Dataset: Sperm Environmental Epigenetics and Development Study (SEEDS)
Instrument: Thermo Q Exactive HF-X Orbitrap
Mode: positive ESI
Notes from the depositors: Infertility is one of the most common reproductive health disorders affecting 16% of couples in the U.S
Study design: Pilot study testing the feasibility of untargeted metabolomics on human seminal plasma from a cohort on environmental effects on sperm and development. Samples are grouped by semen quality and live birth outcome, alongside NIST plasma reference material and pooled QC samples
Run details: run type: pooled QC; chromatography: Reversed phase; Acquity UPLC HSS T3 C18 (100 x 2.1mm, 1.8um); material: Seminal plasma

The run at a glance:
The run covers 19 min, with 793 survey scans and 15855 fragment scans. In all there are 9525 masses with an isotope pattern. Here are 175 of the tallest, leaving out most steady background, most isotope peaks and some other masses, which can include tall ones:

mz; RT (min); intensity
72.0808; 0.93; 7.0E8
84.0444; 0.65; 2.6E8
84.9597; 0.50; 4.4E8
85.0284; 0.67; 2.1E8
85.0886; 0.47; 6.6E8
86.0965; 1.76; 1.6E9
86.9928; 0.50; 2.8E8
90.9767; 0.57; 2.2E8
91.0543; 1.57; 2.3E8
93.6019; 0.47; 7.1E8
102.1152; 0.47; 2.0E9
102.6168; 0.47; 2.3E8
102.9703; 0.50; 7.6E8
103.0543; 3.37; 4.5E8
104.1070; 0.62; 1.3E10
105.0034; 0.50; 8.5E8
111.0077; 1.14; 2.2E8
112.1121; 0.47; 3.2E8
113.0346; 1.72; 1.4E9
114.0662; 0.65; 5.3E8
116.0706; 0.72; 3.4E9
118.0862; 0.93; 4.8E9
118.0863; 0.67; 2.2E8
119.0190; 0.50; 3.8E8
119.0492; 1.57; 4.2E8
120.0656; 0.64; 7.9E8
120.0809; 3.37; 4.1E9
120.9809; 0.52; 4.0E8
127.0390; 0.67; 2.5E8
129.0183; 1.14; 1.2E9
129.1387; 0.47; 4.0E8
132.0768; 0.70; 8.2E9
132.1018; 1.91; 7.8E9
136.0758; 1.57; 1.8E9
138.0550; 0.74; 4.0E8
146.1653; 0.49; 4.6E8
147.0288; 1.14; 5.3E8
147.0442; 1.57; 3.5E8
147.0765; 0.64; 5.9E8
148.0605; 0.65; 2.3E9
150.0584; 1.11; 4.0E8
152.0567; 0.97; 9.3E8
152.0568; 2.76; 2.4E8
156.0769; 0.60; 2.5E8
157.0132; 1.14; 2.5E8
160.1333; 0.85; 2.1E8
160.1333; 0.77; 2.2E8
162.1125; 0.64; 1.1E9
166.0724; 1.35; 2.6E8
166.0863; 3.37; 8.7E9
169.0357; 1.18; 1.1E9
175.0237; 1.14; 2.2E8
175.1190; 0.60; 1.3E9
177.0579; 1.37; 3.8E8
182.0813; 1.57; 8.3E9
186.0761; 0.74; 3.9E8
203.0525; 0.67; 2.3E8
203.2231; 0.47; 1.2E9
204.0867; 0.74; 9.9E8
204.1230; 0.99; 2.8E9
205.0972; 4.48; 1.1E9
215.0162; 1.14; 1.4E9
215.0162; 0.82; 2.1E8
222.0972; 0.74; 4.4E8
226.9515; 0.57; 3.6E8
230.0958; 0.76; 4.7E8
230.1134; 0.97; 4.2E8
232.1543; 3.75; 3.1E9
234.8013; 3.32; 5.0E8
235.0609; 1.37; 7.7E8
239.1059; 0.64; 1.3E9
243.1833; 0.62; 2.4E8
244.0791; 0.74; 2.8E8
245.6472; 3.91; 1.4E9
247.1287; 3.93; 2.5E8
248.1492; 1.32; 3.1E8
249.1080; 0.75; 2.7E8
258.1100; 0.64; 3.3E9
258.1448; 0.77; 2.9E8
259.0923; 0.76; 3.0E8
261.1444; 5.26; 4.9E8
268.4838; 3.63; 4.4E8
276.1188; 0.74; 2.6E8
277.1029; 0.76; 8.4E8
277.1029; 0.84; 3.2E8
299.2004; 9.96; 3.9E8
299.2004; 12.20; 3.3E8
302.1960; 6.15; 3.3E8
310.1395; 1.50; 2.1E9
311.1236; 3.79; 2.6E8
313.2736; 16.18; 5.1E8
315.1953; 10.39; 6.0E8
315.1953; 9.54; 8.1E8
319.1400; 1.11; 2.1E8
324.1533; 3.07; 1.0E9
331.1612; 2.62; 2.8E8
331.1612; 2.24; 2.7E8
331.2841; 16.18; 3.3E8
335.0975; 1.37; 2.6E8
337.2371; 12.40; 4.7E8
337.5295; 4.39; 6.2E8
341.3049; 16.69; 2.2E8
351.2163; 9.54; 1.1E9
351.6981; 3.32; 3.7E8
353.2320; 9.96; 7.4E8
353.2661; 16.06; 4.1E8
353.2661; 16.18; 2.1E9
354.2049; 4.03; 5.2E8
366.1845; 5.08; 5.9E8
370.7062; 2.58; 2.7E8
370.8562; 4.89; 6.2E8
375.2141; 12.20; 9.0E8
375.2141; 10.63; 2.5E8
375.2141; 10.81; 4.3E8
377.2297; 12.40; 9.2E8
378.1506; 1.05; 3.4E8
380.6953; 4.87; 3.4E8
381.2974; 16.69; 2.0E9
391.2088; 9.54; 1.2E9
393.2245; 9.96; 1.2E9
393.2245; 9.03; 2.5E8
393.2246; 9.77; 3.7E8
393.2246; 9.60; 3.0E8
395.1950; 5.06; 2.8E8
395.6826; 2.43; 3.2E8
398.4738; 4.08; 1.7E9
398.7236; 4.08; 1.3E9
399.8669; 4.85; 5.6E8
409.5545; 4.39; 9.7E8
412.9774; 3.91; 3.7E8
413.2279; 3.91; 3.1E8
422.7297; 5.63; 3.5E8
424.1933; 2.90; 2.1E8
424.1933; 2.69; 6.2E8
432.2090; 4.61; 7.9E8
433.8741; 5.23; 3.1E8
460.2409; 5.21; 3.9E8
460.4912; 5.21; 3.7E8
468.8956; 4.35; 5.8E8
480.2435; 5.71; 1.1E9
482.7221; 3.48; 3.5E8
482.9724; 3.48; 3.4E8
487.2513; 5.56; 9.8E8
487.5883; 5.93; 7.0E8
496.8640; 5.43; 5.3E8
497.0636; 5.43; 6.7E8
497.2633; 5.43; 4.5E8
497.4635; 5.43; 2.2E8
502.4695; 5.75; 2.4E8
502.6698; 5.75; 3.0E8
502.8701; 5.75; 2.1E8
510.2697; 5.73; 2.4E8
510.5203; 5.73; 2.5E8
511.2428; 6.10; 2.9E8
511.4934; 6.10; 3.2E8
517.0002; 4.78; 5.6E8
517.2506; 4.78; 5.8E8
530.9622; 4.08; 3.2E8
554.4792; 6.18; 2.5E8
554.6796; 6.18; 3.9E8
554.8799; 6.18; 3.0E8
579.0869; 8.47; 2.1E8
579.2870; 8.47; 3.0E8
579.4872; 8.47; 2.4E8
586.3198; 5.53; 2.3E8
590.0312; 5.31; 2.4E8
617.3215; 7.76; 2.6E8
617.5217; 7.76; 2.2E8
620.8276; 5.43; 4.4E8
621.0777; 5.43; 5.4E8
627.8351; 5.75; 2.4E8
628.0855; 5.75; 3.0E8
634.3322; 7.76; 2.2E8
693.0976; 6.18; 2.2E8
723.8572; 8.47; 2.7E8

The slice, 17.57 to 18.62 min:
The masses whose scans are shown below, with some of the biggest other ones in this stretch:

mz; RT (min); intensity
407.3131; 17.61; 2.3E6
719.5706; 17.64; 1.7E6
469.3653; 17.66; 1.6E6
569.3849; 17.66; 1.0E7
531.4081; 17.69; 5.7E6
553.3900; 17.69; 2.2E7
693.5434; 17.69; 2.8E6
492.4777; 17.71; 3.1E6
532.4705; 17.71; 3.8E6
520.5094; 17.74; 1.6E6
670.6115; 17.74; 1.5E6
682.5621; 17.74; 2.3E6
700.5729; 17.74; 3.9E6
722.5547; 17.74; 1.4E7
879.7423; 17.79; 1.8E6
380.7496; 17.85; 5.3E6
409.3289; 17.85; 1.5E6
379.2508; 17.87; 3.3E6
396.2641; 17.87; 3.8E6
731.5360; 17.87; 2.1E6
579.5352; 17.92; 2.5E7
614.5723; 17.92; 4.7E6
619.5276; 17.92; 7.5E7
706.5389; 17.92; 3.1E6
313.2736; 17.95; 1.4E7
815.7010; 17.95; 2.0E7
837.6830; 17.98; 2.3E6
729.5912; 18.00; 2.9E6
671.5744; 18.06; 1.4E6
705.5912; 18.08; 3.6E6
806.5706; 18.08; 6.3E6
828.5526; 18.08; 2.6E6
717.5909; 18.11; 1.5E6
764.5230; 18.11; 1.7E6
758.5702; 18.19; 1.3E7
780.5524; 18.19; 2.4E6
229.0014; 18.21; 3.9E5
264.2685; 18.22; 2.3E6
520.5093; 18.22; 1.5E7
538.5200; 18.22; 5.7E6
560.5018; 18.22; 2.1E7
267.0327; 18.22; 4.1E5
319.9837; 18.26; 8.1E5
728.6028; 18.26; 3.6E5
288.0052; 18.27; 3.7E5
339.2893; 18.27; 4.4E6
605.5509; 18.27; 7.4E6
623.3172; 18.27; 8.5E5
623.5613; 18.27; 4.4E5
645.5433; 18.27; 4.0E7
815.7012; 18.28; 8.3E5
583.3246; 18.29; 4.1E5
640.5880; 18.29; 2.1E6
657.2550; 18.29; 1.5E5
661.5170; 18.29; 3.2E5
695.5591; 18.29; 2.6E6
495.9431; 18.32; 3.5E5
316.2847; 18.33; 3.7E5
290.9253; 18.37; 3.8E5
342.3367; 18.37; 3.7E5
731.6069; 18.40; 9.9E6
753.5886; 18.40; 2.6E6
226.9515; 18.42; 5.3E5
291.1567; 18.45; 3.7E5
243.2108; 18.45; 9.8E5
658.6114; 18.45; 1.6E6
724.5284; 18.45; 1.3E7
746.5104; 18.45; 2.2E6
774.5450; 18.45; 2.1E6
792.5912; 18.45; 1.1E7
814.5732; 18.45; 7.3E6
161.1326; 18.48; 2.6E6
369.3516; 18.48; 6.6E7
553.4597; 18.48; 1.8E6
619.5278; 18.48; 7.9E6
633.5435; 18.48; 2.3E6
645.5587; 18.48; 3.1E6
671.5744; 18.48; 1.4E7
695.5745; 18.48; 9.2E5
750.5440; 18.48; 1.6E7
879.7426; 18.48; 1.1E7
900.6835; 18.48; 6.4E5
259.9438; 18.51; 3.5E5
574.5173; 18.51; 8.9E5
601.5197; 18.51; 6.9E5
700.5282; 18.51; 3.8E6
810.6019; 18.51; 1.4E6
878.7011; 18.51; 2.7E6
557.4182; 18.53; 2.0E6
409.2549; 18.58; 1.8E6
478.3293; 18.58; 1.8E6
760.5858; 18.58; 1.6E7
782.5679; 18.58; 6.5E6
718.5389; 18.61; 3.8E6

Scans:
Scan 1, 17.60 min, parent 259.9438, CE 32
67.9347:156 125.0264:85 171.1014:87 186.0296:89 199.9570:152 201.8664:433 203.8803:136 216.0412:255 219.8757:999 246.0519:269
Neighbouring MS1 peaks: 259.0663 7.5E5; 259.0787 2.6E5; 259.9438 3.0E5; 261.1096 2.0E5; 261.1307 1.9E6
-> Likely inorganic or metal-containing ion.

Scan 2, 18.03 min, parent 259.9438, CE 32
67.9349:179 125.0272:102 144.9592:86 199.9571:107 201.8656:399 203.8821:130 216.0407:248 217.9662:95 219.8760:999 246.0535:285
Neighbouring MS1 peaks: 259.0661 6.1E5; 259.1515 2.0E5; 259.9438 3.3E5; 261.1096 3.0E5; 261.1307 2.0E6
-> Likely inorganic or metal-containing ion.

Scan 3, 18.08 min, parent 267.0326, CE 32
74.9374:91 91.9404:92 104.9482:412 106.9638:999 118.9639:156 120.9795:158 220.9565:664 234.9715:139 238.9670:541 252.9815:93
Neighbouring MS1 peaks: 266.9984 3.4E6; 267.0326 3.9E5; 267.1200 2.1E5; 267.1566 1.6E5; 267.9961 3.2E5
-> Likely inorganic or metal-containing ion. The spectrum may be mixed.

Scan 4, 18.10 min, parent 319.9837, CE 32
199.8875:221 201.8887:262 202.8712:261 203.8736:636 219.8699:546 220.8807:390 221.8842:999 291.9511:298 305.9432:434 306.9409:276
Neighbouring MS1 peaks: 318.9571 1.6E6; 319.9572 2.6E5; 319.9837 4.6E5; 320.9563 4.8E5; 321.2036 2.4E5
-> Likely inorganic or metal-containing ion.

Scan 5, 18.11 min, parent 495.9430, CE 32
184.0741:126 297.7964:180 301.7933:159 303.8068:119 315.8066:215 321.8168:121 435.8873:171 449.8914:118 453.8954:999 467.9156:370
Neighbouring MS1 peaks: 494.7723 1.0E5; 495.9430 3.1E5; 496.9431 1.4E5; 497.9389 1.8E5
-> Likely inorganic or metal-containing ion.

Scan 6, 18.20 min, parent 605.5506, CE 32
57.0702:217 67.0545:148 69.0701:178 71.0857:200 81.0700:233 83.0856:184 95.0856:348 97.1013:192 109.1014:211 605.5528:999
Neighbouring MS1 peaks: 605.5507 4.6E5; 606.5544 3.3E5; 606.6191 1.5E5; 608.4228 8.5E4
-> Ion formula C39H73O4+; adduct and structure open. Likely class: Glycerolipids.
Fragment ions:
- 57.0702 = C4H9+
- 67.0545 = C5H7+
- 69.0701 = C5H9+
- 71.0857 = C5H11+
- 81.0700 = C6H9+
- 83.0856 = C6H11+
- 95.0856 = C7H11+
- 97.1013 = C7H13+
- 109.1014 = C8H13+
- 605.5528 = C39H73O4+ (precursor)

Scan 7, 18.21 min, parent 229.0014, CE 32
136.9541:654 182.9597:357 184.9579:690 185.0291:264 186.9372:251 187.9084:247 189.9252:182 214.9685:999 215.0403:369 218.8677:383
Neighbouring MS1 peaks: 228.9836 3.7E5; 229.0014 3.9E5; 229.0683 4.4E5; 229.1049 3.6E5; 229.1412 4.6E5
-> Likely inorganic or metal-containing ion. The spectrum may be mixed.

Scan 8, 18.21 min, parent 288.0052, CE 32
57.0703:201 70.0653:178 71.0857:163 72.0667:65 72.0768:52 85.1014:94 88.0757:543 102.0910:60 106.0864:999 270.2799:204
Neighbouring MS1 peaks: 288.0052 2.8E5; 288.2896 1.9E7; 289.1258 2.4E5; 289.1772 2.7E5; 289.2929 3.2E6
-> Fragments with one fitting formula: 85.1014 C6H13+, 71.0857 C5H11+, 70.0653 C4H8N+, 57.0703 C4H9+. Possible markers: 70.0653 (proline immonium). The spectrum may be mixed.

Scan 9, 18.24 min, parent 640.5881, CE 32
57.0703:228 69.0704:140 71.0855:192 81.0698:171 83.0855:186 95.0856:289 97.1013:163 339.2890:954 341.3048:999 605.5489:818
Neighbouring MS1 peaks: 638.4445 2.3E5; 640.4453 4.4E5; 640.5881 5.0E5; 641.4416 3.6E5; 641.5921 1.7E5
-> Level 3: DG 18:0_18:1 | C39H74O5 | [M+NH4]+. Double-bond positions are not determined.
Fragment ions:
- 57.0703 = C4H9+
- 69.0704 = C5H9+
- 71.0855 = C5H11+
- 81.0698 = C6H9+
- 83.0855 = C6H11+
- 95.0856 = C7H11+
- 97.1013 = C7H13+
- 339.2890 = C21H39O3+
- 341.3048 = C21H41O3+
- 605.5489 = C39H73O4+ (H2O + NH3 lost)

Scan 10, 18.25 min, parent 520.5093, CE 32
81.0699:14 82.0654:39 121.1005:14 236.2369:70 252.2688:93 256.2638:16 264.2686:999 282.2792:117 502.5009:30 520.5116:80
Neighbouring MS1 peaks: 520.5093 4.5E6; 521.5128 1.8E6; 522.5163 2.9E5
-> ceramide; Cer 18:1;O2/16:0; C34H67NO3; [M+H-H2O]+.
Fragment ions:
- 236.2369 = C16H30N+
- 252.2688 = C17H34N+
- 264.2686 = C18H34N+
- 282.2792 = C18H36NO+
- 520.5116 = C34H66NO2+ (precursor)

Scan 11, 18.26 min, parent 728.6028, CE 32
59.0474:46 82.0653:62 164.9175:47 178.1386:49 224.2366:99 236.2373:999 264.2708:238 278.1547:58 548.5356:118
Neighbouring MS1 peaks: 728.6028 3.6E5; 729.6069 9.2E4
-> Probably HexCer 36:1;O2, C42H81NO8, as [M+H]+.
Fragment ions:
- 82.0653 = C5H8N+
- 224.2366 = C15H30N+
- 236.2373 = C16H30N+
- 278.1547 = C19H20NO+

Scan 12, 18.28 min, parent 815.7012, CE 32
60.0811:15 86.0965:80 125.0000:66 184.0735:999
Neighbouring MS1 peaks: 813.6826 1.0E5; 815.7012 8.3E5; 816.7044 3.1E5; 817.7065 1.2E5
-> [M+H]+ of SM 42:1;O2, C47H95N2O6P.
Fragment ions:
- 86.0965 = C5H12N+
- 125.0000 = C2H6O4P+
- 184.0735 = C5H15NO4P+

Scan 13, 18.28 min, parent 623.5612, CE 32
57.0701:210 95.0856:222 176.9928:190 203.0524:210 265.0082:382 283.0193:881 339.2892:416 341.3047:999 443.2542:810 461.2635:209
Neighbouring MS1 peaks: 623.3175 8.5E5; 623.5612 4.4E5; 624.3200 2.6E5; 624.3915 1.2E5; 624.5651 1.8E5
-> Elutes with scan 9, and together they fit one molecule, C39H74O5, as [M+NH4]+ there and [M+H]+ here. That would make the ion C39H75O5+.
Fragment ions:
- 57.0701 = C4H9+
- 95.0856 = C7H11+
- 339.2892 = C21H39O3+
- 341.3047 = C21H41O3+

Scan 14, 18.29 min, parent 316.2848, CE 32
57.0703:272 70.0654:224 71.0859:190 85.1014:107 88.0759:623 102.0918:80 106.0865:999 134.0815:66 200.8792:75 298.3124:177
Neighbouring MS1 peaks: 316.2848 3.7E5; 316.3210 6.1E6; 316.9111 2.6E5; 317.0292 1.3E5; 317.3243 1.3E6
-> Ion formula C18H38NO3+; adduct and structure open.
Ranked candidates for C18H37NO3 [M+H]+:
- N,N-bis(2-hydroxyethyl)tetradecanamide, CCCCCCCCCCCCCC(=O)N(CCO)CCO: 25%
- not listed: 75%
Fragment ions:
- 57.0703 = C4H9+
- 70.0654 = C4H8N+
- 71.0859 = C5H11+
- 85.1014 = C6H13+
- 88.0759 = C4H10NO+
- 102.0918 = C5H12NO+
- 106.0865 = C4H12NO2+
- 134.0815 = C5H12NO3+

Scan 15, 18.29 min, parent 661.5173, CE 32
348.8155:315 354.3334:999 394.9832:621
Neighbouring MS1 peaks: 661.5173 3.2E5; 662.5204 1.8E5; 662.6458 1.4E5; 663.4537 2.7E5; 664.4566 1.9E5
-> Appears at about the same time as scan 9, and the two masses fit one molecule, C39H74O5, as [M+NH4]+ there and [M+K]+ here. So this ion is probably C39H74KO5+.

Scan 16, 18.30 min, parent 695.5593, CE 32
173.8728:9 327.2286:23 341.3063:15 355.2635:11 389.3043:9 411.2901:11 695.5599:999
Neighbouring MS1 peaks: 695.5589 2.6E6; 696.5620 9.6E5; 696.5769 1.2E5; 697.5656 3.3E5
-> C43H76NaO5+; most likely C43H76O5 as [M+Na]+. No structure assigned. Likely class: Glycerolipids. This scan alone may not settle the call.
Fragment ions:
- 327.2286 = C20H32NaO2+
- 341.3063 = C21H41O3+
- 355.2635 = C24H35O2+
- 695.5599 = C43H76NaO5+ (precursor)

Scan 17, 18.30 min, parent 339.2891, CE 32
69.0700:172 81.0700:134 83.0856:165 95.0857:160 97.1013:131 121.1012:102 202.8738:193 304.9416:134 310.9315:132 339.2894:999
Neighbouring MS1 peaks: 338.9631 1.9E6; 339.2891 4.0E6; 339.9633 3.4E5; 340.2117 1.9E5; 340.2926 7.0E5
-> Ion formula C21H39O3+; adduct and structure open. Likely class: Glycerolipids. May be an in-source fragment.
Fragment ions:
- 69.0700 = C5H9+
- 81.0700 = C6H9+
- 83.0856 = C6H11+
- 95.0857 = C7H11+
- 97.1013 = C7H13+
- 121.1012 = C9H13+
- 339.2894 = C21H39O3+ (precursor)

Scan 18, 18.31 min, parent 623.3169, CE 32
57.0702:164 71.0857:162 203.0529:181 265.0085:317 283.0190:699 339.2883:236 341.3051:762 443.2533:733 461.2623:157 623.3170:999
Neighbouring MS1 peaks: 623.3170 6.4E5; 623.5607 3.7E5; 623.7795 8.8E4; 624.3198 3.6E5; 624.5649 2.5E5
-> Probably LPI 18:0, C27H53O12P, as [M+Na]+.
Fragment ions:
- 57.0702 = C4H9+
- 71.0857 = C5H11+
- 203.0529 = C6H12NaO6+
- 265.0085 = C6H11NaO8P+
- 283.0190 = C6H13NaO9P+
- 339.2883 = C19H40NaO3+
- 341.3051 = C21H41O3+
- 443.2533 = C21H41NaO6P+
- 623.3170 = C27H53NaO12P+ (precursor)

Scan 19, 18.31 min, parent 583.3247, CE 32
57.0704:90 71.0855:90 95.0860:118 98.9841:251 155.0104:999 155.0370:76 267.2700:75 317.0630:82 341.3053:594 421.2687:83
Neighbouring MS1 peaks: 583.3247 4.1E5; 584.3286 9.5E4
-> Probably LPI 18:0, C27H53O12P, as [M+H-H2O]+.
Fragment ions:
- 57.0704 = C4H9+
- 71.0855 = C5H11+
- 95.0860 = C7H11+
- 98.9841 = H4O4P+
- 155.0104 = C3H8O5P+
- 317.0630 = C9H18O10P+
- 341.3053 = C21H41O3+

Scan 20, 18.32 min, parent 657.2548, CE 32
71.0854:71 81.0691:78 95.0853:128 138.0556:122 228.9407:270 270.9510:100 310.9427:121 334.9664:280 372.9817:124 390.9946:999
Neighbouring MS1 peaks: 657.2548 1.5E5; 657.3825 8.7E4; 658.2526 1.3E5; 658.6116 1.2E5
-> Fragments with one fitting formula: 138.0556 C7H8NO2+, 95.0853 C7H11+, 71.0854 C5H11+.

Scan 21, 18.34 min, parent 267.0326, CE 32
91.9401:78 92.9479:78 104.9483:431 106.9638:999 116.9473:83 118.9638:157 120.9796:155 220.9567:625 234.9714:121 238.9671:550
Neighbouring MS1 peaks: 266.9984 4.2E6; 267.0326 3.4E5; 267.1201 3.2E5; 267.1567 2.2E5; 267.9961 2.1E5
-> Likely inorganic or metal-containing ion. The spectrum may be mixed.

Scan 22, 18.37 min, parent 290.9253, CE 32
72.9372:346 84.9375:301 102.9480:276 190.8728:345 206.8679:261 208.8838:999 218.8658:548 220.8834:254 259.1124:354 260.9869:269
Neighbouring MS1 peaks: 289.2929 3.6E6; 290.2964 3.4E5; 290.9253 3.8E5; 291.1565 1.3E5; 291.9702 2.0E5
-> Likely inorganic or metal-containing ion. The spectrum may be mixed.

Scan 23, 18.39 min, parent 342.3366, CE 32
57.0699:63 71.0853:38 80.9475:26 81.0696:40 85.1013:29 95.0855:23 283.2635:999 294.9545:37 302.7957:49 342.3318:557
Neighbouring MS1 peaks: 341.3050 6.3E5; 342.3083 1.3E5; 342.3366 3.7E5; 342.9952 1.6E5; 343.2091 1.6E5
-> Mass differences fit C3H9N to 283.2635. Formula candidates: C21H44NO2+, score 0.89. If right, neutral C21H43NO2, [M+H]+. If C21H44NO2+: peaks explained: 283.2635 C18H35O2+, 57.0699 C4H9+. The spectrum may be mixed.

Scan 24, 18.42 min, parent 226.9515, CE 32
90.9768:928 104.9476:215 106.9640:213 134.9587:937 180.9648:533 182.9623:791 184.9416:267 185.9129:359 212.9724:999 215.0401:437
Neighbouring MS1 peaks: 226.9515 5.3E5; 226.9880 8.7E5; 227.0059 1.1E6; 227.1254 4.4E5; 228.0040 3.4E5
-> Likely salt cluster ion. The spectrum may be mixed.

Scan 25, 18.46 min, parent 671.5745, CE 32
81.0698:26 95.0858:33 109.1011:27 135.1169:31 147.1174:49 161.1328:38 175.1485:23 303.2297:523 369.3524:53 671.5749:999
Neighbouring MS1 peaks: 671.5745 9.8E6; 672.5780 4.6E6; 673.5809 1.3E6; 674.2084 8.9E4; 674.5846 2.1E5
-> Tentatively the lipid CE 18:2 (C45H76O2, [M+Na]+).
Fragment ions:
- 81.0698 = C6H9+
- 95.0858 = C7H11+
- 109.1011 = C8H13+
- 135.1169 = C10H15+
- 147.1174 = C11H15+
- 161.1328 = C12H17+
- 175.1485 = C13H19+
- 303.2297 = C18H32NaO2+
- 369.3524 = C27H45+
- 671.5749 = C45H76NaO2+ (precursor)

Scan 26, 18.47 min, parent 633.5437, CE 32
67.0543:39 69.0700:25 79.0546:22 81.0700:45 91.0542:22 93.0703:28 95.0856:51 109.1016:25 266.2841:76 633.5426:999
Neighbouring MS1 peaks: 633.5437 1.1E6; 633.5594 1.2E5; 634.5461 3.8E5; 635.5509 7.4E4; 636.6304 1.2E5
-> Fragments with one fitting formula: 109.1016 C8H13+, 95.0856 C7H11+, 93.0703 C7H9+, 91.0542 C7H7+, 81.0700 C6H9+, 79.0546 C6H7+, 69.0700 C5H9+, 67.0543 C5H7+. Possible markers: 91.0542 (benzyl or tropylium).

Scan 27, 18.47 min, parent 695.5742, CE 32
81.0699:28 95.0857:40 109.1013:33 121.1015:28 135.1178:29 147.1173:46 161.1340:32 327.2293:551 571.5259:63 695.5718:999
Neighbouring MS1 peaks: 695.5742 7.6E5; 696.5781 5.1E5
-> Probably CE 20:4, C47H76O2, as [M+Na]+.
Fragment ions:
- 81.0699 = C6H9+
- 95.0857 = C7H11+
- 109.1013 = C8H13+
- 121.1015 = C9H13+
- 135.1178 = C10H15+
- 147.1173 = C11H15+
- 327.2293 = C20H32NaO2+
- 571.5259 = C42H67+
- 695.5718 = C47H76NaO2+ (precursor)

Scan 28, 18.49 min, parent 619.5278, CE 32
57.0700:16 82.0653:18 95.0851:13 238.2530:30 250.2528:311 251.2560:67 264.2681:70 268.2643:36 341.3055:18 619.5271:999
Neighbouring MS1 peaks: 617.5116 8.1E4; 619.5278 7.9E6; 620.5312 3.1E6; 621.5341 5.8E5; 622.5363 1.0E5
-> Fragments with one fitting formula: 82.0653 C5H8N+, 57.0700 C4H9+. Formula candidates: C34H71N2O7+, score 0.10.

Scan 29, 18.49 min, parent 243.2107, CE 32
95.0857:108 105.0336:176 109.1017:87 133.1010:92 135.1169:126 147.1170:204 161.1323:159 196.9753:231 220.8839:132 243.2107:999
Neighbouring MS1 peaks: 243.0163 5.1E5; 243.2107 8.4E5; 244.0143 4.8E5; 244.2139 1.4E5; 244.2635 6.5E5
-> Ion formula C18H27+; adduct and structure open. This scan alone may not settle the call.
Fragment ions:
- 95.0857 = C7H11+
- 109.1017 = C8H13+
- 133.1010 = C10H13+
- 135.1169 = C10H15+
- 147.1170 = C11H15+ (C7H12 lost)
- 161.1323 = C12H17+ (C6H10 lost)
- 243.2107 = C18H27+ (precursor)

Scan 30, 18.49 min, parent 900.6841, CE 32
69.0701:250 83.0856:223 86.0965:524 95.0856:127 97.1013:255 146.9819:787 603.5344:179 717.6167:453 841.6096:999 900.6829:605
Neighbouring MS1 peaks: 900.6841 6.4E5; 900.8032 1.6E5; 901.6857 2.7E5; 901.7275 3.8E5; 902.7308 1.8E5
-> Probably PC O-44:5, C52H96NO7P, as [M+Na]+. Another ion of the same compound would help confirm this.
Fragment ions:
- 69.0701 = C5H9+
- 83.0856 = C6H11+
- 86.0965 = C5H12N+
- 95.0856 = C7H11+
- 97.1013 = C7H13+
- 146.9819 = C2H5NaO4P+
- 841.6096 = C49H87NaO7P+ (C3H9N lost)
- 900.6829 = C52H96NNaO7P+ (precursor)

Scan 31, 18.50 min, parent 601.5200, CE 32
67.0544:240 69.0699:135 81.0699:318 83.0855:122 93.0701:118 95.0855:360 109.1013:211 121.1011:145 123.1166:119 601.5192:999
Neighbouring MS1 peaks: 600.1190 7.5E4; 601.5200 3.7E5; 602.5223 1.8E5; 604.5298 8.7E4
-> C39H69O4+; most likely C39H70O5 as [M+H-H2O]+. No structure assigned. Likely class: Glycerolipids.
Fragment ions:
- 67.0544 = C5H7+
- 69.0699 = C5H9+
- 81.0699 = C6H9+
- 83.0855 = C6H11+
- 93.0701 = C7H9+
- 95.0855 = C7H11+
- 109.1013 = C8H13+
- 121.1011 = C9H13+
- 123.1166 = C9H15+
- 601.5192 = C39H69O4+ (precursor)

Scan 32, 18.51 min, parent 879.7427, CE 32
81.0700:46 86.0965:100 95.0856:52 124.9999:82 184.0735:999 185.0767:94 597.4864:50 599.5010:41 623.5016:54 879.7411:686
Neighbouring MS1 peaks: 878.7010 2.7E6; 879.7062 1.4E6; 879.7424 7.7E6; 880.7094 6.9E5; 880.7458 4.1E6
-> Fragments with one fitting formula: 95.0856 C7H11+, 86.0965 C5H12N+.

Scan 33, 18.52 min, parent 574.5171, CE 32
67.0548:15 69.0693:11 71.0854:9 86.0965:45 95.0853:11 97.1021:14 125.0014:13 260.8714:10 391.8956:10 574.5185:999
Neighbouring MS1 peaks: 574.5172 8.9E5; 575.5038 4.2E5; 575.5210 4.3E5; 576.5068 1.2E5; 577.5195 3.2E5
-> Fragments with one fitting formula: 95.0853 C7H11+, 86.0965 C5H12N+, 71.0854 C5H11+, 67.0548 C5H7+. Possible markers: 86.0965 (leucine or isoleucine immonium).

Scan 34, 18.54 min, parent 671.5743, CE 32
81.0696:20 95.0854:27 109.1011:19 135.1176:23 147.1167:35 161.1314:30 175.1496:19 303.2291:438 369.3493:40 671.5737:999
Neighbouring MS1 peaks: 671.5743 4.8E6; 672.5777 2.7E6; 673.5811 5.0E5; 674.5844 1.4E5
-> Tentatively the lipid CE 18:2 (C45H76O2, [M+Na]+).
Fragment ions:
- 81.0696 = C6H9+
- 95.0854 = C7H11+
- 109.1011 = C8H13+
- 135.1176 = C10H15+
- 147.1167 = C11H15+
- 303.2291 = C18H32NaO2+
- 671.5737 = C45H76NaO2+ (precursor)

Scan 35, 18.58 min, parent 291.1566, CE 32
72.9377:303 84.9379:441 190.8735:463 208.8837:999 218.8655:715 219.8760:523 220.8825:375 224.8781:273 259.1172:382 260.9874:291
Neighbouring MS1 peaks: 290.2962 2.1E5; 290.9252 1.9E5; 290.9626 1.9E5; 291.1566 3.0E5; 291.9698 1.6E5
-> Likely inorganic or metal-containing ion. The spectrum may be mixed.

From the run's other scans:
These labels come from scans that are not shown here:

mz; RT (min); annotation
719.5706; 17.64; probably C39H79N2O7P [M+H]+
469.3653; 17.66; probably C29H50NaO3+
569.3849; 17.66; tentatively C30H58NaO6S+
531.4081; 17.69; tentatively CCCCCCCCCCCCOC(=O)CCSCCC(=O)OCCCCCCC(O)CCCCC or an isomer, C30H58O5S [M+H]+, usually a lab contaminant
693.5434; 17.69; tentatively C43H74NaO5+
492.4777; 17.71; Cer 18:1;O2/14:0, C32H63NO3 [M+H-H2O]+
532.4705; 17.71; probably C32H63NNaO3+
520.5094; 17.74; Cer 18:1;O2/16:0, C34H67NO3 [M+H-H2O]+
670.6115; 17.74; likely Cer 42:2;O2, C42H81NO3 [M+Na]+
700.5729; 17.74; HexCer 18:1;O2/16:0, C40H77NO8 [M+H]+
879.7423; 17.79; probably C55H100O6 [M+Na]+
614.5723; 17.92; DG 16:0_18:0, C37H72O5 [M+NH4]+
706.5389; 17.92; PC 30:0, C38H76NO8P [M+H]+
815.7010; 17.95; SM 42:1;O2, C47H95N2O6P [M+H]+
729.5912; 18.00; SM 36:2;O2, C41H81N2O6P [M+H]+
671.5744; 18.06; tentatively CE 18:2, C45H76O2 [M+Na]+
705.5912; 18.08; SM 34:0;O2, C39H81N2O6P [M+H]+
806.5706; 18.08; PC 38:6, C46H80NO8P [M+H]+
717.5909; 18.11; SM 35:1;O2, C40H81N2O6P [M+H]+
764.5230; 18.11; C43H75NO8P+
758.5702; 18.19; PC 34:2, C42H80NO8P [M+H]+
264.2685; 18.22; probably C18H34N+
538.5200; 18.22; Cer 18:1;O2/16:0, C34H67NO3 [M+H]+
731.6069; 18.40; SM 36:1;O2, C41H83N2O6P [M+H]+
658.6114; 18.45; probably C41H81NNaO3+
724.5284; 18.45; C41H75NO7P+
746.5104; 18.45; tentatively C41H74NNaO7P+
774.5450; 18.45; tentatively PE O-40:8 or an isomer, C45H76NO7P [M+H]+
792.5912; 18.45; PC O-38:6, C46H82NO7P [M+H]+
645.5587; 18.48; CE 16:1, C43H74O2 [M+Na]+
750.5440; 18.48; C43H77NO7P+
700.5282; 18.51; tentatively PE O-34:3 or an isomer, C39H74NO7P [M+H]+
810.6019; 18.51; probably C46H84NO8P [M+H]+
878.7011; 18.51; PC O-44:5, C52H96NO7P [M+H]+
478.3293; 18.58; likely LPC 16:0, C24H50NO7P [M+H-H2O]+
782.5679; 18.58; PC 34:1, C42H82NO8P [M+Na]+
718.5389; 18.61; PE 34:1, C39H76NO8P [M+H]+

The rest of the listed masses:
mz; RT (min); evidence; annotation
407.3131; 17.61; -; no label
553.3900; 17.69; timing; probably [M+Na]+ of the molecule that gives 531.4081 (tentatively CCCCCCCCCCCCOC(=O)CCSCCC(=O)OCCCCCCC(O)CCCCC or an isomer), usually a lab contaminant
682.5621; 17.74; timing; probably [M+H-H2O]+ of the molecule that gives 700.5729 (HexCer 18:1;O2/16:0)
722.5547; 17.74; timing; probably [M+Na]+ of the molecule that gives 700.5729 (HexCer 18:1;O2/16:0)
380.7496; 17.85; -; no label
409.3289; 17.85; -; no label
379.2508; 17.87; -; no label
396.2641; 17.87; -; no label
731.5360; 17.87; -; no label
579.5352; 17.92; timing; probably [M+H-H2O]+ of the molecule that gives 614.5723 (DG 16:0_18:0)
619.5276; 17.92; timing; probably [M+Na]+ of the molecule that gives 614.5723 (DG 16:0_18:0)
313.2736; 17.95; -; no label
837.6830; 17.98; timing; probably [M+Na]+ of the molecule that gives 815.7010 (SM 42:1;O2)
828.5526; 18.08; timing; probably [M+Na]+ of the molecule that gives 806.5706 (PC 38:6)
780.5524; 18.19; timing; probably [M+Na]+ of the molecule that gives 758.5702 (PC 34:2)
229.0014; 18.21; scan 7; probably an inorganic or metal-containing ion
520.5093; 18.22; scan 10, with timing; probably [M+H-H2O]+ of the molecule that gives 538.5200 (Cer 18:1;O2/16:0)
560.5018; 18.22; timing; probably [M+Na]+ of the molecule that gives 538.5200 (Cer 18:1;O2/16:0)
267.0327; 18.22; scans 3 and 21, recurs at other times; probably an inorganic or metal-containing ion (perhaps background, or a peak's tail)
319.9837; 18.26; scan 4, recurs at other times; probably an inorganic or metal-containing ion (perhaps background, or a peak's tail)
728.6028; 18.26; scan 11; likely HexCer 36:1;O2, C42H81NO8 [M+H]+
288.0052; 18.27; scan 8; no label
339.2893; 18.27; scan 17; C21H39O3+
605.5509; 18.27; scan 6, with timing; probably [M+H-H2O]+ of the molecule that gives 640.5880 (DG 18:0_18:1)
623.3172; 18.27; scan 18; likely LPI 18:0, C27H53O12P [M+Na]+
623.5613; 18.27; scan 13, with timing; probably [M+H]+ of the molecule that gives 640.5880 (DG 18:0_18:1)
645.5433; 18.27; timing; probably [M+Na]+ of the molecule that gives 640.5880 (DG 18:0_18:1)
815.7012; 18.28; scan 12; SM 42:1;O2, C47H95N2O6P [M+H]+
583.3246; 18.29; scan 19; likely LPI 18:0, C27H53O12P [M+H-H2O]+
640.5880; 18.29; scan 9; DG 18:0_18:1, C39H74O5 [M+NH4]+
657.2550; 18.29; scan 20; no label
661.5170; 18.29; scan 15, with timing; probably [M+K]+ of the molecule that gives 640.5880 (DG 18:0_18:1)
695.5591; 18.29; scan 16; probably C43H76O5 [M+Na]+
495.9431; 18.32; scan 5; probably an inorganic or metal-containing ion
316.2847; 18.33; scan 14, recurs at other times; C18H38NO3+ (perhaps background, or a peak's tail)
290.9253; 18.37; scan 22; probably an inorganic or metal-containing ion
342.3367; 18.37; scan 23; no label
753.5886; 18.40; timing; probably [M+Na]+ of the molecule that gives 731.6069 (SM 36:1;O2)
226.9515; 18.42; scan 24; probably a salt cluster ion
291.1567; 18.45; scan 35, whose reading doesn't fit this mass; no label
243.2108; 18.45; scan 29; probably C18H27+
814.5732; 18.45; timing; probably [M+Na]+ of the molecule that gives 792.5912 (PC O-38:6)
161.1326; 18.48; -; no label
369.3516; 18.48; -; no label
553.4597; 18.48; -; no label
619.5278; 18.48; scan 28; no label
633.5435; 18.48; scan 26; no label
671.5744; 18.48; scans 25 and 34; tentatively CE 18:2, C45H76O2 [M+Na]+
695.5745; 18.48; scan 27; likely CE 20:4, C47H76O2 [M+Na]+
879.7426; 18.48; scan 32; no label
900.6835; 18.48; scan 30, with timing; probably [M+Na]+ of the molecule that gives 878.7011 (PC O-44:5)
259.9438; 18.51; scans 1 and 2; probably an inorganic or metal-containing ion
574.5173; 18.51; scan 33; no label
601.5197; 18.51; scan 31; probably C39H70O5 [M+H-H2O]+
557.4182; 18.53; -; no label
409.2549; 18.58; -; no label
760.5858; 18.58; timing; probably [M+H]+ of the molecule that gives 782.5679 (PC 34:1)

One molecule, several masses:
- At 17.69 min, 2 masses probably come from one molecule, tentatively CCCCCCCCCCCCOC(=O)CCSCCC(=O)OCCCCCCC(O)CCCCC or an isomer (C30H58O5S), usually a lab contaminant: 531.4081 [M+H]+ and 553.3900 [M+Na]+.
- At 17.74 min, 3 masses probably come from one molecule, HexCer 18:1;O2/16:0 (C40H77NO8): 700.5729 [M+H]+, 722.5547 [M+Na]+ and 682.5621 [M+H-H2O]+.
- At 17.92 min, 3 masses probably come from one molecule, DG 16:0_18:0 (C37H72O5): 614.5723 [M+NH4]+, 619.5276 [M+Na]+ and 579.5352 [M+H-H2O]+.
- At 17.95 min, 2 masses probably come from one molecule, SM 42:1;O2 (C47H95N2O6P): 815.7010 [M+H]+ and 837.6830 [M+Na]+.
- At 18.08 min, 2 masses probably come from one molecule, PC 38:6 (C46H80NO8P): 806.5706 [M+H]+ and 828.5526 [M+Na]+.
- At 18.19 min, 2 masses probably come from one molecule, PC 34:2 (C42H80NO8P): 758.5702 [M+H]+ and 780.5524 [M+Na]+.
- At 18.22 min, 3 masses probably come from one molecule, Cer 18:1;O2/16:0 (C34H67NO3): 538.5200 [M+H]+, 560.5018 [M+Na]+ and 520.5093 [M+H-H2O]+.
- At 18.29 min, 5 masses probably come from one molecule, DG 18:0_18:1 (C39H74O5): 640.5880 [M+NH4]+, 623.5613 [M+H]+, 645.5433 [M+Na]+, 661.5170 [M+K]+ and 605.5509 [M+H-H2O]+.
- At 18.40 min, 2 masses probably come from one molecule, SM 36:1;O2 (C41H83N2O6P): 731.6069 [M+H]+ and 753.5886 [M+Na]+.
- At 18.45 min, 2 masses probably come from one molecule, PC O-38:6 (C46H82NO7P): 792.5912 [M+H]+ and 814.5732 [M+Na]+.
- At 18.51 min, 2 masses probably come from one molecule, PC O-44:5 (C52H96NO7P): 878.7011 [M+H]+ and 900.6835 [M+Na]+.
- At 18.58 min, 2 masses probably come from one molecule, PC 34:1 (C42H82NO8P): 782.5679 [M+Na]+ and 760.5858 [M+H]+.